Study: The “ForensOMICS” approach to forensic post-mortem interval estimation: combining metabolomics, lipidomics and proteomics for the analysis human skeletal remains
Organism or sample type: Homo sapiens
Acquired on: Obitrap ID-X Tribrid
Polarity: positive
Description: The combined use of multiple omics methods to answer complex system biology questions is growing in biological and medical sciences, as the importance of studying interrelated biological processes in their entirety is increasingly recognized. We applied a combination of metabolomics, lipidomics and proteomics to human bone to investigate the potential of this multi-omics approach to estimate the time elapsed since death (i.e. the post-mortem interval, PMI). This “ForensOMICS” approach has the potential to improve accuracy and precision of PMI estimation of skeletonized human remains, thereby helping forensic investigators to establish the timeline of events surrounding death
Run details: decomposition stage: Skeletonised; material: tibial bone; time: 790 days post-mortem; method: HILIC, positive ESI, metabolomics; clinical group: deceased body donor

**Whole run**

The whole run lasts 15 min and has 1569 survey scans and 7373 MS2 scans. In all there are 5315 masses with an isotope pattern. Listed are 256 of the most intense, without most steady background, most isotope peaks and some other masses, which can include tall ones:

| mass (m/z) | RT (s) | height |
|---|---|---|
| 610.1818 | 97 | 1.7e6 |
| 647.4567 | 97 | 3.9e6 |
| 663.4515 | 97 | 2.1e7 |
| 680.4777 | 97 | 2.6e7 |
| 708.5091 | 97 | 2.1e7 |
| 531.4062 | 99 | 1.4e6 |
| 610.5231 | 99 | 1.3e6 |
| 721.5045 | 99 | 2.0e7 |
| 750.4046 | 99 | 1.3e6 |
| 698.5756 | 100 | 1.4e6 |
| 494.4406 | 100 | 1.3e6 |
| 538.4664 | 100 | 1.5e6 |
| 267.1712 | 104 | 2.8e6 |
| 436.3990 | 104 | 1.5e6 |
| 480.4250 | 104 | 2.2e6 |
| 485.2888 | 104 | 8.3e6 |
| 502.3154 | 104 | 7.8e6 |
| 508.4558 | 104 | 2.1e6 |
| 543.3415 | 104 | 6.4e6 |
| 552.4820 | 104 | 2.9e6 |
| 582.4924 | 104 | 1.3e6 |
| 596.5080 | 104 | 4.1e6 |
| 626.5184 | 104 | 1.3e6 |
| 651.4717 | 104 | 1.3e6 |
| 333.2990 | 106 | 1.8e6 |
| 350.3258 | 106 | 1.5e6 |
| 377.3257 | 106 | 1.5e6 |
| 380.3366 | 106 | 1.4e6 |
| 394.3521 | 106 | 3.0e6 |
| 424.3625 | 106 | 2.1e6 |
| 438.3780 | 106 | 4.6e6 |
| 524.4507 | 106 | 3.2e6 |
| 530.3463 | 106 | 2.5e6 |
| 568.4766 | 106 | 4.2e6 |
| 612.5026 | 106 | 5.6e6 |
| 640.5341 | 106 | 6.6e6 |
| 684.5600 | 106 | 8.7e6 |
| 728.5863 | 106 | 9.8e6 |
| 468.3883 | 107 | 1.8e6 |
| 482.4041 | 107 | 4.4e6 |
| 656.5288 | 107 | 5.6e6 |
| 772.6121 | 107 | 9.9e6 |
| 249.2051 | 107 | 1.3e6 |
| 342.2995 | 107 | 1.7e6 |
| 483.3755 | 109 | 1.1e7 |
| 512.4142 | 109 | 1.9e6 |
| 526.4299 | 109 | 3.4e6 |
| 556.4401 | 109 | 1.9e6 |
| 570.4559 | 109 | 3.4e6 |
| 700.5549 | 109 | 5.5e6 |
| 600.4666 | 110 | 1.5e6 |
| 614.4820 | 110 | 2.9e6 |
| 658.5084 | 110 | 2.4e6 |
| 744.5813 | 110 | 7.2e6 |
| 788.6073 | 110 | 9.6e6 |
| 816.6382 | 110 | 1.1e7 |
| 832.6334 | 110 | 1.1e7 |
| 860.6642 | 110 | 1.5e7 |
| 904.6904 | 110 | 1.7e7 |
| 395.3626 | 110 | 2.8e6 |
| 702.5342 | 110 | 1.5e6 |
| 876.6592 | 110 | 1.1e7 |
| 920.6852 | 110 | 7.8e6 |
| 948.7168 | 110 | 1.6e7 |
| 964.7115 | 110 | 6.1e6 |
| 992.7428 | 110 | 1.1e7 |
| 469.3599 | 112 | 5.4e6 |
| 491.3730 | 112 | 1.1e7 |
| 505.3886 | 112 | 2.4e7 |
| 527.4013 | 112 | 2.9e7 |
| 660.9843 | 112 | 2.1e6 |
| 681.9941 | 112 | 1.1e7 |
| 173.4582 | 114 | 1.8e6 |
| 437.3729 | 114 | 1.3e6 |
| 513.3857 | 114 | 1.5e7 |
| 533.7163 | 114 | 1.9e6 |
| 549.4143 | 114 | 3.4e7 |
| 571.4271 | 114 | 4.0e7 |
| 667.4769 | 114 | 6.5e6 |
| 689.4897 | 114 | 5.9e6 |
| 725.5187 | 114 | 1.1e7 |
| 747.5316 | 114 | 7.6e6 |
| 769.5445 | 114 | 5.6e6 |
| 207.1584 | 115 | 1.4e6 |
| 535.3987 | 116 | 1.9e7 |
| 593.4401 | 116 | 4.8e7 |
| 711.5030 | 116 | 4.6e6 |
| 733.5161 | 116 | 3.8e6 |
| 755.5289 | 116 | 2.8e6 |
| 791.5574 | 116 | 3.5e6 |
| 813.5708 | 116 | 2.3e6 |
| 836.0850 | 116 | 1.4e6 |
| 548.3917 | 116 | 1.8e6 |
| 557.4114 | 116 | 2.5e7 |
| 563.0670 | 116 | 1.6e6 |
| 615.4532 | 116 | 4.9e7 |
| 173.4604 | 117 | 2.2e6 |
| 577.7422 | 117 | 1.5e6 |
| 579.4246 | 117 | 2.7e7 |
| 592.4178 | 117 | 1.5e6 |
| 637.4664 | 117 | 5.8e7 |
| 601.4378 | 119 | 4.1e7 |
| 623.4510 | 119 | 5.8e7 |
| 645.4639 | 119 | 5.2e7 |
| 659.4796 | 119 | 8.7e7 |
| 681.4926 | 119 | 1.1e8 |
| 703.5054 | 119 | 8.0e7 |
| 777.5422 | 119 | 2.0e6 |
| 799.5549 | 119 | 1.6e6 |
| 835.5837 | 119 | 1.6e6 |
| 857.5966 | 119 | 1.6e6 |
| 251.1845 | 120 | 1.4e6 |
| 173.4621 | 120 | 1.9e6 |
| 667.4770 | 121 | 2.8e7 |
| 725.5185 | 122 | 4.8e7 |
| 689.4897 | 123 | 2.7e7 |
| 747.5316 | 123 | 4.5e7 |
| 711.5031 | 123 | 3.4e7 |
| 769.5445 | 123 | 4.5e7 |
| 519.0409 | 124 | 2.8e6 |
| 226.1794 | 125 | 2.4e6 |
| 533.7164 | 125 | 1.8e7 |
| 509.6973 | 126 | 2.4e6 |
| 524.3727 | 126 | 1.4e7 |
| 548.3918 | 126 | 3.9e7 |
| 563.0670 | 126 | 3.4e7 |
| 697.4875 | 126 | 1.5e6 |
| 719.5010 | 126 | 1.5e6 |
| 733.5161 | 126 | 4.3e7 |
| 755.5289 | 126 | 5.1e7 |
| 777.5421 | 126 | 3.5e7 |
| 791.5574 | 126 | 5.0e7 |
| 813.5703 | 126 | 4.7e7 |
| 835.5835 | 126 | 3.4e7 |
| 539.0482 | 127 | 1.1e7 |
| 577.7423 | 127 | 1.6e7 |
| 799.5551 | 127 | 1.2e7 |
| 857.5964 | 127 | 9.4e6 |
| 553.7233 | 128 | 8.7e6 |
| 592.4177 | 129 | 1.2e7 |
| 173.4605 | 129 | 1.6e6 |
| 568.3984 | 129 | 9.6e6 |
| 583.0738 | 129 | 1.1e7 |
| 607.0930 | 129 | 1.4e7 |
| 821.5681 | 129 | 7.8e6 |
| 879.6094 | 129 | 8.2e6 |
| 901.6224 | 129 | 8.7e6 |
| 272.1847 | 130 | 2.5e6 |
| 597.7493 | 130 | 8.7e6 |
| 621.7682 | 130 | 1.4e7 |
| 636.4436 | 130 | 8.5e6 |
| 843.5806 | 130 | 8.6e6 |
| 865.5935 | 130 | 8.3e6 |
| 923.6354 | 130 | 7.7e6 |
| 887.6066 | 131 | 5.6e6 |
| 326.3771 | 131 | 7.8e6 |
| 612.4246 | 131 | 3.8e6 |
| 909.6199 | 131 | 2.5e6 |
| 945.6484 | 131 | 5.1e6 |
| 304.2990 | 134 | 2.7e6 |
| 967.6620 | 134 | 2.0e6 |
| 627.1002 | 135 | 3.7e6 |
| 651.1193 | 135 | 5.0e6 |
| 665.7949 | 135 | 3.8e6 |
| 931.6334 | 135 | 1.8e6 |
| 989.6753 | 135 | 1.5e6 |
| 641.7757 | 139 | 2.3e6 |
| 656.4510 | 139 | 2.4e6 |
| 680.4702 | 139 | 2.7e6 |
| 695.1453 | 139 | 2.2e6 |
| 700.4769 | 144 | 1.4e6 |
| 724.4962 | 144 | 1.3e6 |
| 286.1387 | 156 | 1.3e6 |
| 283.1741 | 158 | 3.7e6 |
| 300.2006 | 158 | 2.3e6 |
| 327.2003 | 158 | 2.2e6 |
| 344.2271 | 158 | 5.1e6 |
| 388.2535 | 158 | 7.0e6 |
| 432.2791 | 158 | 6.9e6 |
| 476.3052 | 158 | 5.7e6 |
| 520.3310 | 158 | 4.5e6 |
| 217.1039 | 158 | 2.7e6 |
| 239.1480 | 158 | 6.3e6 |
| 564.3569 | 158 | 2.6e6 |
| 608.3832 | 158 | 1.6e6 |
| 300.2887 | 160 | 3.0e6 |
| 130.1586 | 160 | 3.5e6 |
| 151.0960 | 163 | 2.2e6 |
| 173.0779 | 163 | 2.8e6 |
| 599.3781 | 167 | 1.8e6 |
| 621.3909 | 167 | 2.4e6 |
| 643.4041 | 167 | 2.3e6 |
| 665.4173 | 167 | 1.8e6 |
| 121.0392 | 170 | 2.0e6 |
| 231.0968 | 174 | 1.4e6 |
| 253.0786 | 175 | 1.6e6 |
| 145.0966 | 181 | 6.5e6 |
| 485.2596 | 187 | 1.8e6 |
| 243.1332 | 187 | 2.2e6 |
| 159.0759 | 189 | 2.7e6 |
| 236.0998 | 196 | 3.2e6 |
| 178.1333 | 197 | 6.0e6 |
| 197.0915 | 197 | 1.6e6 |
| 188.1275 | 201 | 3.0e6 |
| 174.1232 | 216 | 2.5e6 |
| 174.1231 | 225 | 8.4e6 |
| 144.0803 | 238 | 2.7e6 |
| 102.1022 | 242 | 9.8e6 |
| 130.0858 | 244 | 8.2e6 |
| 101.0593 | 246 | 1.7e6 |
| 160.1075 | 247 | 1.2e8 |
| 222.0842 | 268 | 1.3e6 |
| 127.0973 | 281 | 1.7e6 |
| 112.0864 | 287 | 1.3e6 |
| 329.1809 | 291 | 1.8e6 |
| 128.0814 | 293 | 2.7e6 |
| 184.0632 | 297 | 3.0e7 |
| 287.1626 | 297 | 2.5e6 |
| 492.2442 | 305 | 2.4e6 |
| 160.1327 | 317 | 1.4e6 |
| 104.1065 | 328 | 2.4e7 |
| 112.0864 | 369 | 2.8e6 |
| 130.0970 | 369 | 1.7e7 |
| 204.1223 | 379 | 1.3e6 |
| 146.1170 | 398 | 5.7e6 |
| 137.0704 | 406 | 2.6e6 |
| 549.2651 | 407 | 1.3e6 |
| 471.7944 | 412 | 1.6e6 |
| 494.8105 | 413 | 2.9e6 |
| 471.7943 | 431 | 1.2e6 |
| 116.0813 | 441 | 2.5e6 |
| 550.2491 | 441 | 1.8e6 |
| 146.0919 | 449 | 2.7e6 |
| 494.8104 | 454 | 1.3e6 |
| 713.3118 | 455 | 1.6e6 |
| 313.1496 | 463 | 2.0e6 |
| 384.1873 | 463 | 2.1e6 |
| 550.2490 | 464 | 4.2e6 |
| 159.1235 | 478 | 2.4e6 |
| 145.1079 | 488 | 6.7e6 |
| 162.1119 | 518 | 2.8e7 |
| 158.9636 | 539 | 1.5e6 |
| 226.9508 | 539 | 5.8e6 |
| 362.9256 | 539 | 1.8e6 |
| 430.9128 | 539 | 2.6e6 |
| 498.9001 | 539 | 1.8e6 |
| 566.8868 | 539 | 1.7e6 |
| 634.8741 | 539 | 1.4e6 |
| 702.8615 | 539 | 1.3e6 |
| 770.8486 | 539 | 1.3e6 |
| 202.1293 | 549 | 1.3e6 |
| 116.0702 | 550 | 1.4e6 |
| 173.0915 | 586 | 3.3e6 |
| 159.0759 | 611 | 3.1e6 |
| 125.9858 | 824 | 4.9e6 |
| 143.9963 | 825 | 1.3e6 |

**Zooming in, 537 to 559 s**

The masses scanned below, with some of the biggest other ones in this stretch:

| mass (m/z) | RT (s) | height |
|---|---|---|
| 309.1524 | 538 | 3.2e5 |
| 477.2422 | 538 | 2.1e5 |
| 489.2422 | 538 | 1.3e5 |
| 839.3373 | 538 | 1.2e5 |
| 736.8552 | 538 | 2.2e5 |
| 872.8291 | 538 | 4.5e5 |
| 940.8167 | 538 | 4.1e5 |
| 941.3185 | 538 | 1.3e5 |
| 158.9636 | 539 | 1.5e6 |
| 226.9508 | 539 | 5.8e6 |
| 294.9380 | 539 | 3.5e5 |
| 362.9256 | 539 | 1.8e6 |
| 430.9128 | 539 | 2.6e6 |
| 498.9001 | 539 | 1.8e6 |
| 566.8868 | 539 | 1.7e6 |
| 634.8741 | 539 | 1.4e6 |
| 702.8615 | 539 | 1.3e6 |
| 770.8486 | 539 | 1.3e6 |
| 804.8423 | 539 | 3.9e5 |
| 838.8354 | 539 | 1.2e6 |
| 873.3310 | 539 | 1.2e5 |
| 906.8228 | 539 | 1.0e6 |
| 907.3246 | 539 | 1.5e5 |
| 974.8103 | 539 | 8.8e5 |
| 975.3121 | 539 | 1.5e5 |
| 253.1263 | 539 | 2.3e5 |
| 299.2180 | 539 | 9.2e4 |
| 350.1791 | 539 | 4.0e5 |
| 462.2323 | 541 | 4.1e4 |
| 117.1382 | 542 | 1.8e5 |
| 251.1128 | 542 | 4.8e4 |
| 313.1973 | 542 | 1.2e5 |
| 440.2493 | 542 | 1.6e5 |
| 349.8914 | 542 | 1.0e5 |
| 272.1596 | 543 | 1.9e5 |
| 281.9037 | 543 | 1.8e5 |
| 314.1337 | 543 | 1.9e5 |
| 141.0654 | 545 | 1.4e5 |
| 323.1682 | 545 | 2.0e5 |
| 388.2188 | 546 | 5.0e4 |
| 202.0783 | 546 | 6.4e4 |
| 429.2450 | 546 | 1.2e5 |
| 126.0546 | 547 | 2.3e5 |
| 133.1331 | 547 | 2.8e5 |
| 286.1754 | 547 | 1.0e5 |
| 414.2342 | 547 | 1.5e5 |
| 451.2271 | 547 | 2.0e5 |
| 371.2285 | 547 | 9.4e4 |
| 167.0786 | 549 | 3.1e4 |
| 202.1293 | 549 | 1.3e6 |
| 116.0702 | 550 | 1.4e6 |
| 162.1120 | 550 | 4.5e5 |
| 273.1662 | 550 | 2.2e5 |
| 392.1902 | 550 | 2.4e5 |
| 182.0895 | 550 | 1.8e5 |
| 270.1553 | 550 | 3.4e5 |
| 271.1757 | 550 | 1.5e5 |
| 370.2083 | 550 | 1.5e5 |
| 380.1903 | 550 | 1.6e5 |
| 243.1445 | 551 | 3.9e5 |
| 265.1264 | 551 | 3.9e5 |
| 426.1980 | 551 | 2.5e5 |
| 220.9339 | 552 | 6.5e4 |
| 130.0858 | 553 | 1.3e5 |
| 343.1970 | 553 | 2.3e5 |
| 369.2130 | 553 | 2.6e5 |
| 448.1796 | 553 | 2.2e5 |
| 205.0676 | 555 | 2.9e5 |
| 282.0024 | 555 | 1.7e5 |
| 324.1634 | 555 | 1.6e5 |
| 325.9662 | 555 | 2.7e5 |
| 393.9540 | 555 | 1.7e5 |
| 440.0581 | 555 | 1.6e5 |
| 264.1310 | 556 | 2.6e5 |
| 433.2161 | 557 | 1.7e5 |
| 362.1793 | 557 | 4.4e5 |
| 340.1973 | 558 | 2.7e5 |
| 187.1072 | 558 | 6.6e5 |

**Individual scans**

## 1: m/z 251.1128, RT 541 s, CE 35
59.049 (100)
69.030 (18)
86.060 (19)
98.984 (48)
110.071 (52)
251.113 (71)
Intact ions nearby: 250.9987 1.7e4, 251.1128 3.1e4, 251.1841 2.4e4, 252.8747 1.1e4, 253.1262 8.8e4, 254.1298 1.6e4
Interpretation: No formula scored well. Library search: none. The spectrum may be mixed.

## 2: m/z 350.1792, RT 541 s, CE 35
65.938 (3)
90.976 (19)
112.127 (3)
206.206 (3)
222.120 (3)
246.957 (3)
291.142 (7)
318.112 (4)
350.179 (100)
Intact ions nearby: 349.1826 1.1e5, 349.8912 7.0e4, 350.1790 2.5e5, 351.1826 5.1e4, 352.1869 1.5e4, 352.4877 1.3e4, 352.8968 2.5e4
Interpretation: Tentative composition C14H25N5NaO4+. Another ion of the same compound would help confirm this.

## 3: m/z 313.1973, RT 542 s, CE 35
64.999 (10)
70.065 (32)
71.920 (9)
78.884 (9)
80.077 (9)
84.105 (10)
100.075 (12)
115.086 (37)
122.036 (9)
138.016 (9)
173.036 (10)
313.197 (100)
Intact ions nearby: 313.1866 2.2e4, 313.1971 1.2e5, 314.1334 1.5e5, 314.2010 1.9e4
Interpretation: Likely formula C13H24N6O3 ([M+H]+, ion C13H25N6O3+). Likely class: Carboxylic acids and derivatives. This scan alone may not settle the call.
Peak formulas, by exact mass:
- m/z 70.065 C4H8N+
- m/z 100.075 C5H10NO+
- m/z 115.086 C5H11N2O+
- m/z 122.036 C7H6O2+•
- m/z 138.016 C4H2N4O2+•
- m/z 313.197 precursor
Possible structures for C13H24N6O3 [M+H]+ (probability):
- NC(=O)C1CCCN1C(=O)CNC(=O)CCCCN=C(N)N (in silico) 17%
- something else 83%

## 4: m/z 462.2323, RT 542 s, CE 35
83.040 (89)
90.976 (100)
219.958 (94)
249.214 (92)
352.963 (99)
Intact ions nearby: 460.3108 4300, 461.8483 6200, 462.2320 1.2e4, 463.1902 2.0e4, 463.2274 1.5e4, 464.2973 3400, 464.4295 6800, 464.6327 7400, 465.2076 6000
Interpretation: Tentative composition C20H33N5NaO6+. Another ion of the same compound would help confirm this. Much of the strong signal is not assigned to this ion.

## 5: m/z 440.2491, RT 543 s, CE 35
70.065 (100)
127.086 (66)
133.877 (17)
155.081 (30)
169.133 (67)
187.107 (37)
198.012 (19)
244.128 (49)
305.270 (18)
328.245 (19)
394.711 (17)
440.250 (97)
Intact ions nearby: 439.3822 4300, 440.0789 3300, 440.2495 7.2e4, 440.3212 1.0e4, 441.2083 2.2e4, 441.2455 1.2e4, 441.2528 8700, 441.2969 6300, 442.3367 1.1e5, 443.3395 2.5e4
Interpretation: Likely formula C20H33N5O6 ([M+H]+, ion C20H34N5O6+). Likely class: Polypeptides.
Peak formulas, by exact mass:
- m/z 70.065 C4H8N+
- m/z 127.086 C6H11N2O+
- m/z 155.081 C7H11N2O2+
- m/z 169.133 C9H17N2O+
- m/z 187.107 C8H15N2O3+
- m/z 244.128 C10H18N3O4+
- m/z 440.250 precursor
Possible structures for C20H33N5O6 [M+H]+ (probability):
- CC(NC(=O)C1CCCN1C(=O)CNC(=O)C(NC(=O)C1CCCN1)C(C)C)C(=O)O (in silico) 14%
- something else 86%

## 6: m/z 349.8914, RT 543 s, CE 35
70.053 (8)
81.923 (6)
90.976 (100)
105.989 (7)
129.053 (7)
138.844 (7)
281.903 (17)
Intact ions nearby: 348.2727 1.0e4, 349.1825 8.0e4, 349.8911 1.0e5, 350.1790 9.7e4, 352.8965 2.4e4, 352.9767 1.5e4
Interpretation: Likely inorganic or metal-containing ion.

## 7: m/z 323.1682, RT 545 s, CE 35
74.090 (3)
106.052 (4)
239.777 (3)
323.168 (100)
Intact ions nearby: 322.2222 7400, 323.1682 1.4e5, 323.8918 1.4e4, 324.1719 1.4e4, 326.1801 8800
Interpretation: Composition C13H24N4NaO4+; not identified further. Another ion of the same compound would help confirm this.

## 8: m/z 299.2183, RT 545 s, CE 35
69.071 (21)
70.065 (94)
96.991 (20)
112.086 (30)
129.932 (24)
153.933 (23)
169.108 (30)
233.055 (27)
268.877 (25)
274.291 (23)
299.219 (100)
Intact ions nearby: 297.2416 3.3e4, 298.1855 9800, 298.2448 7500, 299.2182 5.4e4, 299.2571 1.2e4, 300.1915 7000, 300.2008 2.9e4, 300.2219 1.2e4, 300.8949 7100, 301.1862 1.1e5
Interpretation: Tentative composition C13H27N6O2+. This scan alone may not settle the call.

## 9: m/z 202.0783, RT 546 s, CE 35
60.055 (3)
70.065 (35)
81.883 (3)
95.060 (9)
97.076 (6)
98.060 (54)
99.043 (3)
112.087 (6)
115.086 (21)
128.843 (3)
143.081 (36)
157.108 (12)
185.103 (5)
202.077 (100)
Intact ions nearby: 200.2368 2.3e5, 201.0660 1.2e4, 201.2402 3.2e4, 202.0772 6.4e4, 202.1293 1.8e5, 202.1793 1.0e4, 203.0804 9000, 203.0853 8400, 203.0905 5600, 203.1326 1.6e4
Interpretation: No formula scored well. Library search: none. The spectrum may be mixed.

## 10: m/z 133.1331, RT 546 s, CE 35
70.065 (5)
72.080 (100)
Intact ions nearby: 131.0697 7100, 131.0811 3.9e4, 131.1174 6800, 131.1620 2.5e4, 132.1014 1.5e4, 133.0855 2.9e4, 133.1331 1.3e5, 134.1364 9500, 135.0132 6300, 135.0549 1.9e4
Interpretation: Likely formula C6H16N2O ([M+H]+, ion C6H17N2O+). Likely class: Organonitrogen compounds.
Peak formulas, by exact mass:
- m/z 70.065 C4H8N+
- m/z 72.080 C4H10N+ (loss of C2H7NO)
Possible structures for C6H16N2O [M+H]+ (probability):
- 2-(dimethylamino)-N,N-dimethylethanamine oxide, CN(C)CC[N+](C)(C)[O-] (in silico) 6%
- 2-[2-(dimethylamino)ethoxy]ethanamine, CN(C)CCOCCN 5%
- something else 89%

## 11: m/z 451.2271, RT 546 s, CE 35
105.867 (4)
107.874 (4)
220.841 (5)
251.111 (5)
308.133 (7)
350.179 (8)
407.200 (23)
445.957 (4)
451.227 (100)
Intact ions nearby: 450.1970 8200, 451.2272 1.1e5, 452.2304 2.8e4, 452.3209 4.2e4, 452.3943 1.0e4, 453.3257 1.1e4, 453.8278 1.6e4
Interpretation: No formula scored well. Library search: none.

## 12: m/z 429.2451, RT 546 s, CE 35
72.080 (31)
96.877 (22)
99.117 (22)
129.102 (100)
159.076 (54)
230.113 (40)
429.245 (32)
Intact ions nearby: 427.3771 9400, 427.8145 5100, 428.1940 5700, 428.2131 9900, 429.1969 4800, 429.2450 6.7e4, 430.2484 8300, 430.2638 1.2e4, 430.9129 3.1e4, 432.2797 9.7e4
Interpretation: No formula scored well. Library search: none.

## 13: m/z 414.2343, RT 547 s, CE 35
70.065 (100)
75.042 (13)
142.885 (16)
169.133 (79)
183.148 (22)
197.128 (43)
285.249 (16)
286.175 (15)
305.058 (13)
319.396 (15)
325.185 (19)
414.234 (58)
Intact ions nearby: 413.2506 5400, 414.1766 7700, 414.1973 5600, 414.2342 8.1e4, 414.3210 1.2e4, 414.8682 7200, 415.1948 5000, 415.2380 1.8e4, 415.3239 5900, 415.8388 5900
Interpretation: No formula scored well. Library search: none.

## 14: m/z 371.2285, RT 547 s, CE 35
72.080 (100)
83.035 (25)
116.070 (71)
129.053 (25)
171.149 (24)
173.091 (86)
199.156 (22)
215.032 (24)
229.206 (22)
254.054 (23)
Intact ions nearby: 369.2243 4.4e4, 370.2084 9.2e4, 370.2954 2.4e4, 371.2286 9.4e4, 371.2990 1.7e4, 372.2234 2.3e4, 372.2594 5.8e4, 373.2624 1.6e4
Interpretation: Likely formula C17H30N4O5 ([M+H]+, ion C17H31N4O5+). Likely class: Polypeptides.
Peak formulas, by exact mass:
- m/z 72.080 C4H10N+
- m/z 116.070 C5H10NO2+
- m/z 129.053 C6H9O3+
- m/z 171.149 C9H19N2O+
- m/z 173.091 C7H13N2O3+
Possible structures for C17H30N4O5 [M+H]+ (probability):
- CC(C)C(N)C(=O)NC(C(=O)NCC(=O)N1CCCC1C(=O)O)C(C)C (in silico) 20%
- something else 80%

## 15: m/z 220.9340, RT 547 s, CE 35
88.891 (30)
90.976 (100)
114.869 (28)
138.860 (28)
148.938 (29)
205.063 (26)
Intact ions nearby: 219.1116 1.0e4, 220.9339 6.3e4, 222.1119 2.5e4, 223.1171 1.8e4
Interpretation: Likely inorganic or metal-containing ion.

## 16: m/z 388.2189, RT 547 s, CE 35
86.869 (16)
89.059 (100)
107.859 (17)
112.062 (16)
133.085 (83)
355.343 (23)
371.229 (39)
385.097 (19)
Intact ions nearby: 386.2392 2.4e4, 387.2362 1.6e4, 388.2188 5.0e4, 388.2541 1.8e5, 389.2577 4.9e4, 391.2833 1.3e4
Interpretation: No formula scored well. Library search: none. The spectrum may be mixed.

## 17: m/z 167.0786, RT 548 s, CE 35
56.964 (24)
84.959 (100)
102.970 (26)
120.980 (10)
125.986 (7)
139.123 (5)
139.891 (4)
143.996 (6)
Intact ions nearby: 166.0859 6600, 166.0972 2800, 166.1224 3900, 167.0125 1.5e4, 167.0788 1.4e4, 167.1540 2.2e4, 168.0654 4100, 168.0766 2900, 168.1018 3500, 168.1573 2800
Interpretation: Likely inorganic or metal-containing ion. The spectrum may be mixed.

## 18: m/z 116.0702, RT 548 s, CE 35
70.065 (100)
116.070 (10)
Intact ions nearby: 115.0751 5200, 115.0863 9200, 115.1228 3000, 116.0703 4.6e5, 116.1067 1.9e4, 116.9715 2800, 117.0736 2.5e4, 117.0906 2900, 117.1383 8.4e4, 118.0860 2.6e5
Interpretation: Likely Proline, O=C(O)C1CCCN1 (C5H9NO2, [M+H]+). Likely class: Carboxylic acids and derivatives. This scan alone may not settle the call.
Peak formulas, by exact mass:
- m/z 70.065 C4H8N+ pyrrolinium (proline/pyrrolidine immonium)
- m/z 116.070 precursor
Possible structures for C5H9NO2 [M+H]+ (probability):
- Proline, O=C(O)C1CCCN1 75%
- 2-(prop-1-enylamino)acetic acid, CC=CNCC(=O)O 3%
- something else 22%

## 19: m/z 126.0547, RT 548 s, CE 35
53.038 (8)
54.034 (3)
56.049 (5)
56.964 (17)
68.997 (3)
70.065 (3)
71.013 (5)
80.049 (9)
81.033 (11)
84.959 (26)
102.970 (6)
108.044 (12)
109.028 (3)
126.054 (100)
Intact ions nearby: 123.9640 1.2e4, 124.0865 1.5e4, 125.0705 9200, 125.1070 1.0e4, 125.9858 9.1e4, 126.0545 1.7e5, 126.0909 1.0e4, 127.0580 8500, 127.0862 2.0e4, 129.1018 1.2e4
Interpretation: Composition C6H8NO2+; not identified further. Possibly formed in the source.
Peak formulas, by exact mass:
- m/z 53.038 C4H5+ (loss of C2H3NO2)
- m/z 54.034 C3H4N+ (loss of C3H4O2)
- m/z 56.049 C3H6N+ (loss of C3H2O2)
- m/z 68.997 C3HO2+ (loss of C3H7N)
- m/z 70.065 C4H8N+ (loss of C2O2)
- m/z 71.013 C3H3O2+ (loss of C3H5N)
- m/z 80.049 C5H6N+ (loss of CH2O2)
- m/z 81.033 C5H5O+ (loss of CH3NO)
- m/z 108.044 C6H6NO+ (loss of H2O)
- m/z 109.028 C6H5O2+ (loss of NH3)
- m/z 126.054 precursor

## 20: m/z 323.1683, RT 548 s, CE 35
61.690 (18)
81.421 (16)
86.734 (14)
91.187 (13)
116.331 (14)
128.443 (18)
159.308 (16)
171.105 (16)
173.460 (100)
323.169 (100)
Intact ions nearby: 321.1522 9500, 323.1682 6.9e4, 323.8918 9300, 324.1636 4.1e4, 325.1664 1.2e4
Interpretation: Composition C13H24N4NaO4+; not identified further. Another ion of the same compound would help confirm this. Much of the strong signal is not assigned to this ion.

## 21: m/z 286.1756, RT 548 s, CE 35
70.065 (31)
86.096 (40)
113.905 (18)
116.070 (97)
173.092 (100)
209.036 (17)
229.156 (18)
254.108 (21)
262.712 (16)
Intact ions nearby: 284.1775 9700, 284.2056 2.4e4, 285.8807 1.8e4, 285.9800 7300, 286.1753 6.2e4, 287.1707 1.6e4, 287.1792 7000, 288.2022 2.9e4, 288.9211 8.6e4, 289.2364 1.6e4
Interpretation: Likely formula C13H23N3O4 ([M+H]+, ion C13H24N3O4+).
Peak formulas, by exact mass:
- m/z 70.065 C4H8N+
- m/z 86.096 C5H12N+
- m/z 116.070 C5H10NO2+
- m/z 173.092 C7H13N2O3+
Possible structures for C13H23N3O4 [M+H]+ (probability):
- CC(C)CC(N)C(=O)NCC(=O)N1CCCC1C(=O)O 13%
- Ile-Gly-Pro, CCC(C)C(N)C(=O)NCC(=O)N1CCCC1C(=O)O 9%
- something else 78%

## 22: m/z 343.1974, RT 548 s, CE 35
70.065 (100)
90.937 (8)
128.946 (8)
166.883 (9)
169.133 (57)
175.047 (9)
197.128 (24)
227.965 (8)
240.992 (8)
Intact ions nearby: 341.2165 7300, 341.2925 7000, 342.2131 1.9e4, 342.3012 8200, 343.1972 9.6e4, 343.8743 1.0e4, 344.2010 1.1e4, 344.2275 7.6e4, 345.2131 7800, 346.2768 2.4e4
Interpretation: Likely formula C15H26N4O5 ([M+H]+, ion C15H27N4O5+). Likely class: Polypeptides.
Peak formulas, by exact mass:
- m/z 70.065 C4H8N+
- m/z 169.133 C9H17N2O+
- m/z 197.128 C10H17N2O2+
Possible structures for C15H26N4O5 [M+H]+ (probability):
- CC(NC(=O)CNC(=O)C(NC(=O)C1CCCN1)C(C)C)C(=O)O (in silico) 19%
- something else 81%

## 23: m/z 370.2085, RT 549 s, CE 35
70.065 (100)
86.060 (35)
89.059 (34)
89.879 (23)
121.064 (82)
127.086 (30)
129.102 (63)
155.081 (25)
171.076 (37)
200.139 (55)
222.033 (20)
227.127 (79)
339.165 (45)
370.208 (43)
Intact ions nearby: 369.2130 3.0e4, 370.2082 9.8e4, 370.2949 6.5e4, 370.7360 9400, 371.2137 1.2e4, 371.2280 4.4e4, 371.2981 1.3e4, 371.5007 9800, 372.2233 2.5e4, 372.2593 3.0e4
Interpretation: Precursor loses CH5N to 339.165. No formula scored well. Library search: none.

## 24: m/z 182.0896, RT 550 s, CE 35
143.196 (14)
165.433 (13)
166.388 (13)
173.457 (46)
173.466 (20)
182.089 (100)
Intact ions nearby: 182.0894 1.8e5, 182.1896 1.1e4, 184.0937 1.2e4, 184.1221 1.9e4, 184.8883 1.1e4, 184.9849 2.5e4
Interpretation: Tentative composition C6H13N3NaO2+. Another ion of the same compound would help confirm this.

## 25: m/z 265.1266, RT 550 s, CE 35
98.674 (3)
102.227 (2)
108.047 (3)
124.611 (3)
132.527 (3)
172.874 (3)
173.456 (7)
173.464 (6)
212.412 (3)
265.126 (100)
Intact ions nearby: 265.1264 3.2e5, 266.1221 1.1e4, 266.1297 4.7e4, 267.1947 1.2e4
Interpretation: Composition C10H18N4NaO3+; not identified further. Another ion of the same compound would help confirm this.

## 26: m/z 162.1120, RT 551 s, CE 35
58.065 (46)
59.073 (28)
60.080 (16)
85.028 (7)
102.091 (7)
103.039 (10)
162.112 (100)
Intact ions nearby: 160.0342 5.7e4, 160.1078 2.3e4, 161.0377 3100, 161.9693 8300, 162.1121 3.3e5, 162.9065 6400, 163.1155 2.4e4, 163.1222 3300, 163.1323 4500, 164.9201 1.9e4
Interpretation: Composition C7H16NO3+; not identified further.
Peak formulas, by exact mass:
- m/z 58.065 C3H8N+
- m/z 60.080 C3H10N+
- m/z 85.028 C4H5O2+
- m/z 102.091 C5H12NO+ (loss of C2H4O2)
- m/z 103.039 C4H7O3+ (loss of C3H9N)
- m/z 162.112 precursor

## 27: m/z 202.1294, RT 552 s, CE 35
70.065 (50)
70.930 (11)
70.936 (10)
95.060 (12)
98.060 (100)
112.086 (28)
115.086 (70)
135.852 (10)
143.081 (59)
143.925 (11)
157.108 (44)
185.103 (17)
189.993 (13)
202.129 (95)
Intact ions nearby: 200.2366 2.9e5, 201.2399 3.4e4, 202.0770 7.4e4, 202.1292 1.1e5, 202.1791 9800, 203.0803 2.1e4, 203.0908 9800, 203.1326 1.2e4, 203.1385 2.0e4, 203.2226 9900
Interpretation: Likely formula C7H15N5O2 ([M+H]+, ion C7H16N5O2+). Likely class: Carboxylic acids and derivatives.
Peak formulas, by exact mass:
- m/z 70.065 C4H8N+
- m/z 95.060 C5H7N2+
- m/z 98.060 C5H8NO+
- m/z 112.086 C5H10N3+ (loss of C2H6N2O2)
- m/z 115.086 C5H11N2O+ (loss of C2H5N3O)
- m/z 143.081 C6H11N2O2+ (loss of CH5N3)
- m/z 157.108 C6H13N4O+ (loss of CH3NO)
- m/z 185.103 C7H13N4O2+ (loss of NH3)
- m/z 202.129 precursor
Possible structures for C7H15N5O2 [M+H]+ (probability):
- NC(N)=NCCCC(N)C(=O)NC=O (in silico) 8%
- 5-(diaminomethylideneamino)-2-formamidopentanamide, NC(=O)C(CCCN=C(N)N)NC=O (in silico) 7%
- 2-(diaminomethylideneamino)-5-formamidopentanamide, NC(=O)C(CCCNC=O)N=C(N)N 3%
- something else 82%

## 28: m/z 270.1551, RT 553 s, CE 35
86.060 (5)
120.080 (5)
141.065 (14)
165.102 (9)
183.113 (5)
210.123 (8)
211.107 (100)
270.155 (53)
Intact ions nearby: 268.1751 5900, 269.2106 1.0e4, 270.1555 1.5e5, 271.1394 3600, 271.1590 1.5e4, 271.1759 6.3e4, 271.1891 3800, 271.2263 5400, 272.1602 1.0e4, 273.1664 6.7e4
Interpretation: Likely formula C11H19N5O3 ([M+H]+, ion C11H20N5O3+). Likely class: Carboxylic acids and derivatives.
Peak formulas, by exact mass:
- m/z 86.060 C4H8NO+
- m/z 120.080 C8H10N+
- m/z 141.065 C6H9N2O2+
- m/z 165.102 C9H13N2O+
- m/z 183.113 C9H15N2O2+ (loss of C2H5N3O)
- m/z 210.123 C10H16N3O2+ (loss of CH4N2O)
- m/z 211.107 C10H15N2O3+ (loss of CH5N3)
- m/z 270.155 precursor
Possible structures for C11H19N5O3 [M+H]+ (probability):
- N=C(N)NCCCC1NC(=O)C2CC(O)CN2C1=O (in silico) 20%
- something else 80%

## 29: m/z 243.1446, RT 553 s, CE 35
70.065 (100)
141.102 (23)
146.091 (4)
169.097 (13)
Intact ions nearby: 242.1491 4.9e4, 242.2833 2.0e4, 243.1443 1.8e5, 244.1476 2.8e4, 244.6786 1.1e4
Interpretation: Likely formula C10H18N4O3 ([M+H]+, ion C10H19N4O3+). Likely class: Carboxylic acids and derivatives.
Peak formulas, by exact mass:
- m/z 70.065 C4H8N+
- m/z 141.102 C7H13N2O+
- m/z 146.091 C5H12N3O2+ (loss of C5H7NO)
- m/z 169.097 C8H13N2O2+ (loss of C2H6N2O)
Possible structures for C10H18N4O3 [M+H]+ (probability):
- CC(NC(=O)C1CCCN1)C(=O)NCC(N)=O (in silico) 23%
- something else 77%

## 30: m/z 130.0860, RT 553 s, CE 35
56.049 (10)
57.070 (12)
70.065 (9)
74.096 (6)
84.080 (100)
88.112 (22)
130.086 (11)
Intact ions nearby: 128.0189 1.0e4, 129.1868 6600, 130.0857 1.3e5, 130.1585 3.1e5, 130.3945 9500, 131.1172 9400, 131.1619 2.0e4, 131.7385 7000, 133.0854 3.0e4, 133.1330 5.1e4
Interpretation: Likely formula C6H11NO2 ([M+H]+, ion C6H12NO2+). Likely class: Carboxylic acids and derivatives.
Peak formulas, by exact mass:
- m/z 56.049 C3H6N+ (loss of C3H6O2)
- m/z 57.070 C4H9+ (loss of C2H3NO2)
- m/z 70.065 C4H8N+ (loss of C2H4O2)
- m/z 74.096 C4H12N+ (loss of C2O2)
- m/z 84.080 C5H10N+ (loss of CH2O2)
- m/z 130.086 precursor
Possible structures for C6H11NO2 [M+H]+ (probability):
- Pipecolic acid, O=C(O)C1CCCCN1 32%
- 2-iminohexanoic acid, CCCCC(=N)C(=O)O 4%
- something else 64%

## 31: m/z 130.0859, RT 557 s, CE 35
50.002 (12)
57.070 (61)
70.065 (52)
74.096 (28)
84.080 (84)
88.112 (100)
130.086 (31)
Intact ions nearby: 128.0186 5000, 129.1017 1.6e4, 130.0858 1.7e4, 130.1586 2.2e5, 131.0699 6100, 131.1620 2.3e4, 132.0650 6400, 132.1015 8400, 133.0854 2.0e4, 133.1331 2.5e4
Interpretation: Likely formula C6H11NO2 ([M+H]+, ion C6H12NO2+). The spectrum may be mixed.
Peak formulas, by exact mass:
- m/z 50.002 C3N+
- m/z 57.070 C4H9+ (loss of C2H3NO2)
- m/z 70.065 C4H8N+ (loss of C2H4O2)
- m/z 74.096 C4H12N+ (loss of C2O2)
- m/z 84.080 C5H10N+ (loss of CH2O2)
- m/z 130.086 precursor
Possible structures for C6H11NO2 [M+H]+ (probability):
- 2-iminohexanoic acid, CCCCC(=N)C(=O)O 4%
- 2-imino-3-methylpentanoic acid, CCC(C)C(=N)C(=O)O 4%
- Pipecolic acid, O=C(O)C1CCCCN1 3%
- something else 89%

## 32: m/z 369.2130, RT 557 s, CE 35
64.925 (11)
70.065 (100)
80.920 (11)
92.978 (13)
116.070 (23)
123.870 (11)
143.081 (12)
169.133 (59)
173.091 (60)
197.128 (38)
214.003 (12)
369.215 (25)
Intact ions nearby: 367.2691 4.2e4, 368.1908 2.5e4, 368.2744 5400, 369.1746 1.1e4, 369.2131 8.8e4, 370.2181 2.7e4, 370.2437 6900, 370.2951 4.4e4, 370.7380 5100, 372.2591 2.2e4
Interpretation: Likely Pro-Val-Gly-Pro, CC(C)C(NC(=O)C1CCCN1)C(=O)NCC(=O)N1CCCC1C(=O)O or a close isomer (C17H28N4O5, [M+H]+). Likely class: Polypeptides.
Peak formulas, by exact mass:
- m/z 70.065 C4H8N+
- m/z 116.070 C5H10NO2+
- m/z 143.081 C6H11N2O2+
- m/z 169.133 C9H17N2O+
- m/z 173.091 C7H13N2O3+
- m/z 197.128 C10H17N2O2+
- m/z 369.215 precursor

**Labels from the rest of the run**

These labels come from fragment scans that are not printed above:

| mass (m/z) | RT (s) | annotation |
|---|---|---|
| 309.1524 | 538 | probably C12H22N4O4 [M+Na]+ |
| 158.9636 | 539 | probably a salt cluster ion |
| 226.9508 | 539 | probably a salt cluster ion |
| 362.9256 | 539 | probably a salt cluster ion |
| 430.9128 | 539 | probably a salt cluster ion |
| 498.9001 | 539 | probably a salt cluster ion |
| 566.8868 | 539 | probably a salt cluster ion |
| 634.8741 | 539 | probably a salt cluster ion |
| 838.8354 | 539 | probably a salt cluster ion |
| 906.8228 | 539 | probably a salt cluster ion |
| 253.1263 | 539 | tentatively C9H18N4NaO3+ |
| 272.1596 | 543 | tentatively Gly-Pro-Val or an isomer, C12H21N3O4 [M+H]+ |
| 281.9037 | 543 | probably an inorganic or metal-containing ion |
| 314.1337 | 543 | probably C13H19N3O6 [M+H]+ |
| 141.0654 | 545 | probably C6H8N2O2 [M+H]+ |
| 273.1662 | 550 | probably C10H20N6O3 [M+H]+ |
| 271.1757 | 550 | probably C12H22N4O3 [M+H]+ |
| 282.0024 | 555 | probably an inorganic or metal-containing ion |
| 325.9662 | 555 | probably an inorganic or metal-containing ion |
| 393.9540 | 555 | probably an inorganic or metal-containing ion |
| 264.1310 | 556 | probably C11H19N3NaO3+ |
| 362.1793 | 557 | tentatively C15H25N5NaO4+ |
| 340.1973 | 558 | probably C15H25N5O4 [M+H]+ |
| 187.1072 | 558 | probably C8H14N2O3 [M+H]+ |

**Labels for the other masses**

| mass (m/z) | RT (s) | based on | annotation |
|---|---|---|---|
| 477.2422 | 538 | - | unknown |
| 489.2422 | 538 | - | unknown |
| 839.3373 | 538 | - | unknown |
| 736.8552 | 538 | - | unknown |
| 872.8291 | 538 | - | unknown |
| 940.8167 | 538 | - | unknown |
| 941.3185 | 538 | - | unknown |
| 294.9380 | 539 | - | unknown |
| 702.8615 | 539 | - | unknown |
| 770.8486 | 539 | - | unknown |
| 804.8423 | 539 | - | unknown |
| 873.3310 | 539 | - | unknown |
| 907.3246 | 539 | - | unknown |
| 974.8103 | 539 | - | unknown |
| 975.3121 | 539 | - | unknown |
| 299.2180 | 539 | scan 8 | tentatively C13H27N6O2+ |
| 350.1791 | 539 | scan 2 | tentatively C14H25N5NaO4+ |
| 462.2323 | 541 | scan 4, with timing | probably [M+Na]+ of the molecule that gives 440.2493 (C20H33N5O6) |
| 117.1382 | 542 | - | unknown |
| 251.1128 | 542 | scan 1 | unknown |
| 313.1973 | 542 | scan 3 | probably C13H24N6O3 [M+H]+ |
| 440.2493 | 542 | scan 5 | probably C20H33N5O6 [M+H]+ |
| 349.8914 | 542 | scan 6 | probably an inorganic or metal-containing ion |
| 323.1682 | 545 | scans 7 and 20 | probably C13H24N4NaO4+ |
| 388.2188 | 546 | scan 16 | unknown |
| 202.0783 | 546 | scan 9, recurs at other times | unknown (perhaps background, or a peak's tail) |
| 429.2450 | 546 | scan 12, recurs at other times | unknown (perhaps background, or a peak's tail) |
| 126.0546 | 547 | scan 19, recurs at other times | C6H8NO2+ (perhaps background, or a peak's tail) |
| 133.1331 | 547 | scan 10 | probably C6H16N2O [M+H]+ |
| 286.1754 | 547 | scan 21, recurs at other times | probably C13H23N3O4 [M+H]+ (perhaps background, or a peak's tail) |
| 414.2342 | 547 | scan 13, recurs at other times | unknown (perhaps background, or a peak's tail) |
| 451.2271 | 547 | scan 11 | unknown |
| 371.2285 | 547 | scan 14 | probably C17H30N4O5 [M+H]+ |
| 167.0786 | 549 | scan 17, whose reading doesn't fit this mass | unknown |
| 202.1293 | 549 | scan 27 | probably C7H15N5O2 [M+H]+ |
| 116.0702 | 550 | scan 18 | likely Proline, C5H9NO2 [M+H]+ |
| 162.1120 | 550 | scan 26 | C7H16NO3+ |
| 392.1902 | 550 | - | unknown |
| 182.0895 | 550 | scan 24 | tentatively C6H13N3NaO2+ |
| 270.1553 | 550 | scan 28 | probably C11H19N5O3 [M+H]+ |
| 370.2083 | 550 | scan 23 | unknown |
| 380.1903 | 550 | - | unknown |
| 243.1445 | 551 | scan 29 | probably C10H18N4O3 [M+H]+ |
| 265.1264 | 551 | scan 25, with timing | probably [M+Na]+ of the molecule that gives 243.1445 (C10H18N4O3) |
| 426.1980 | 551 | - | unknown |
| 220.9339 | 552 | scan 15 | probably an inorganic or metal-containing ion |
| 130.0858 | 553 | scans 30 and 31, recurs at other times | probably C6H11NO2 [M+H]+ (perhaps background, or a peak's tail) |
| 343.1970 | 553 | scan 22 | probably C15H26N4O5 [M+H]+ |
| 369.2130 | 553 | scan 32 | likely Pro-Val-Gly-Pro or an isomer, C17H28N4O5 [M+H]+ |
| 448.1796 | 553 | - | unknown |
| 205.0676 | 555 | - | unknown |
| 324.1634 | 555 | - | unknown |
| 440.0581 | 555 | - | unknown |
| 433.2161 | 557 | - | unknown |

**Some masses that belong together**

- At 542 s, 2 masses probably come from one molecule, C20H33N5O6: 440.2493 [M+H]+ and 462.2323 [M+Na]+.
- At 551 s, 2 masses probably come from one molecule, C10H18N4O3: 243.1445 [M+H]+ and 265.1264 [M+Na]+.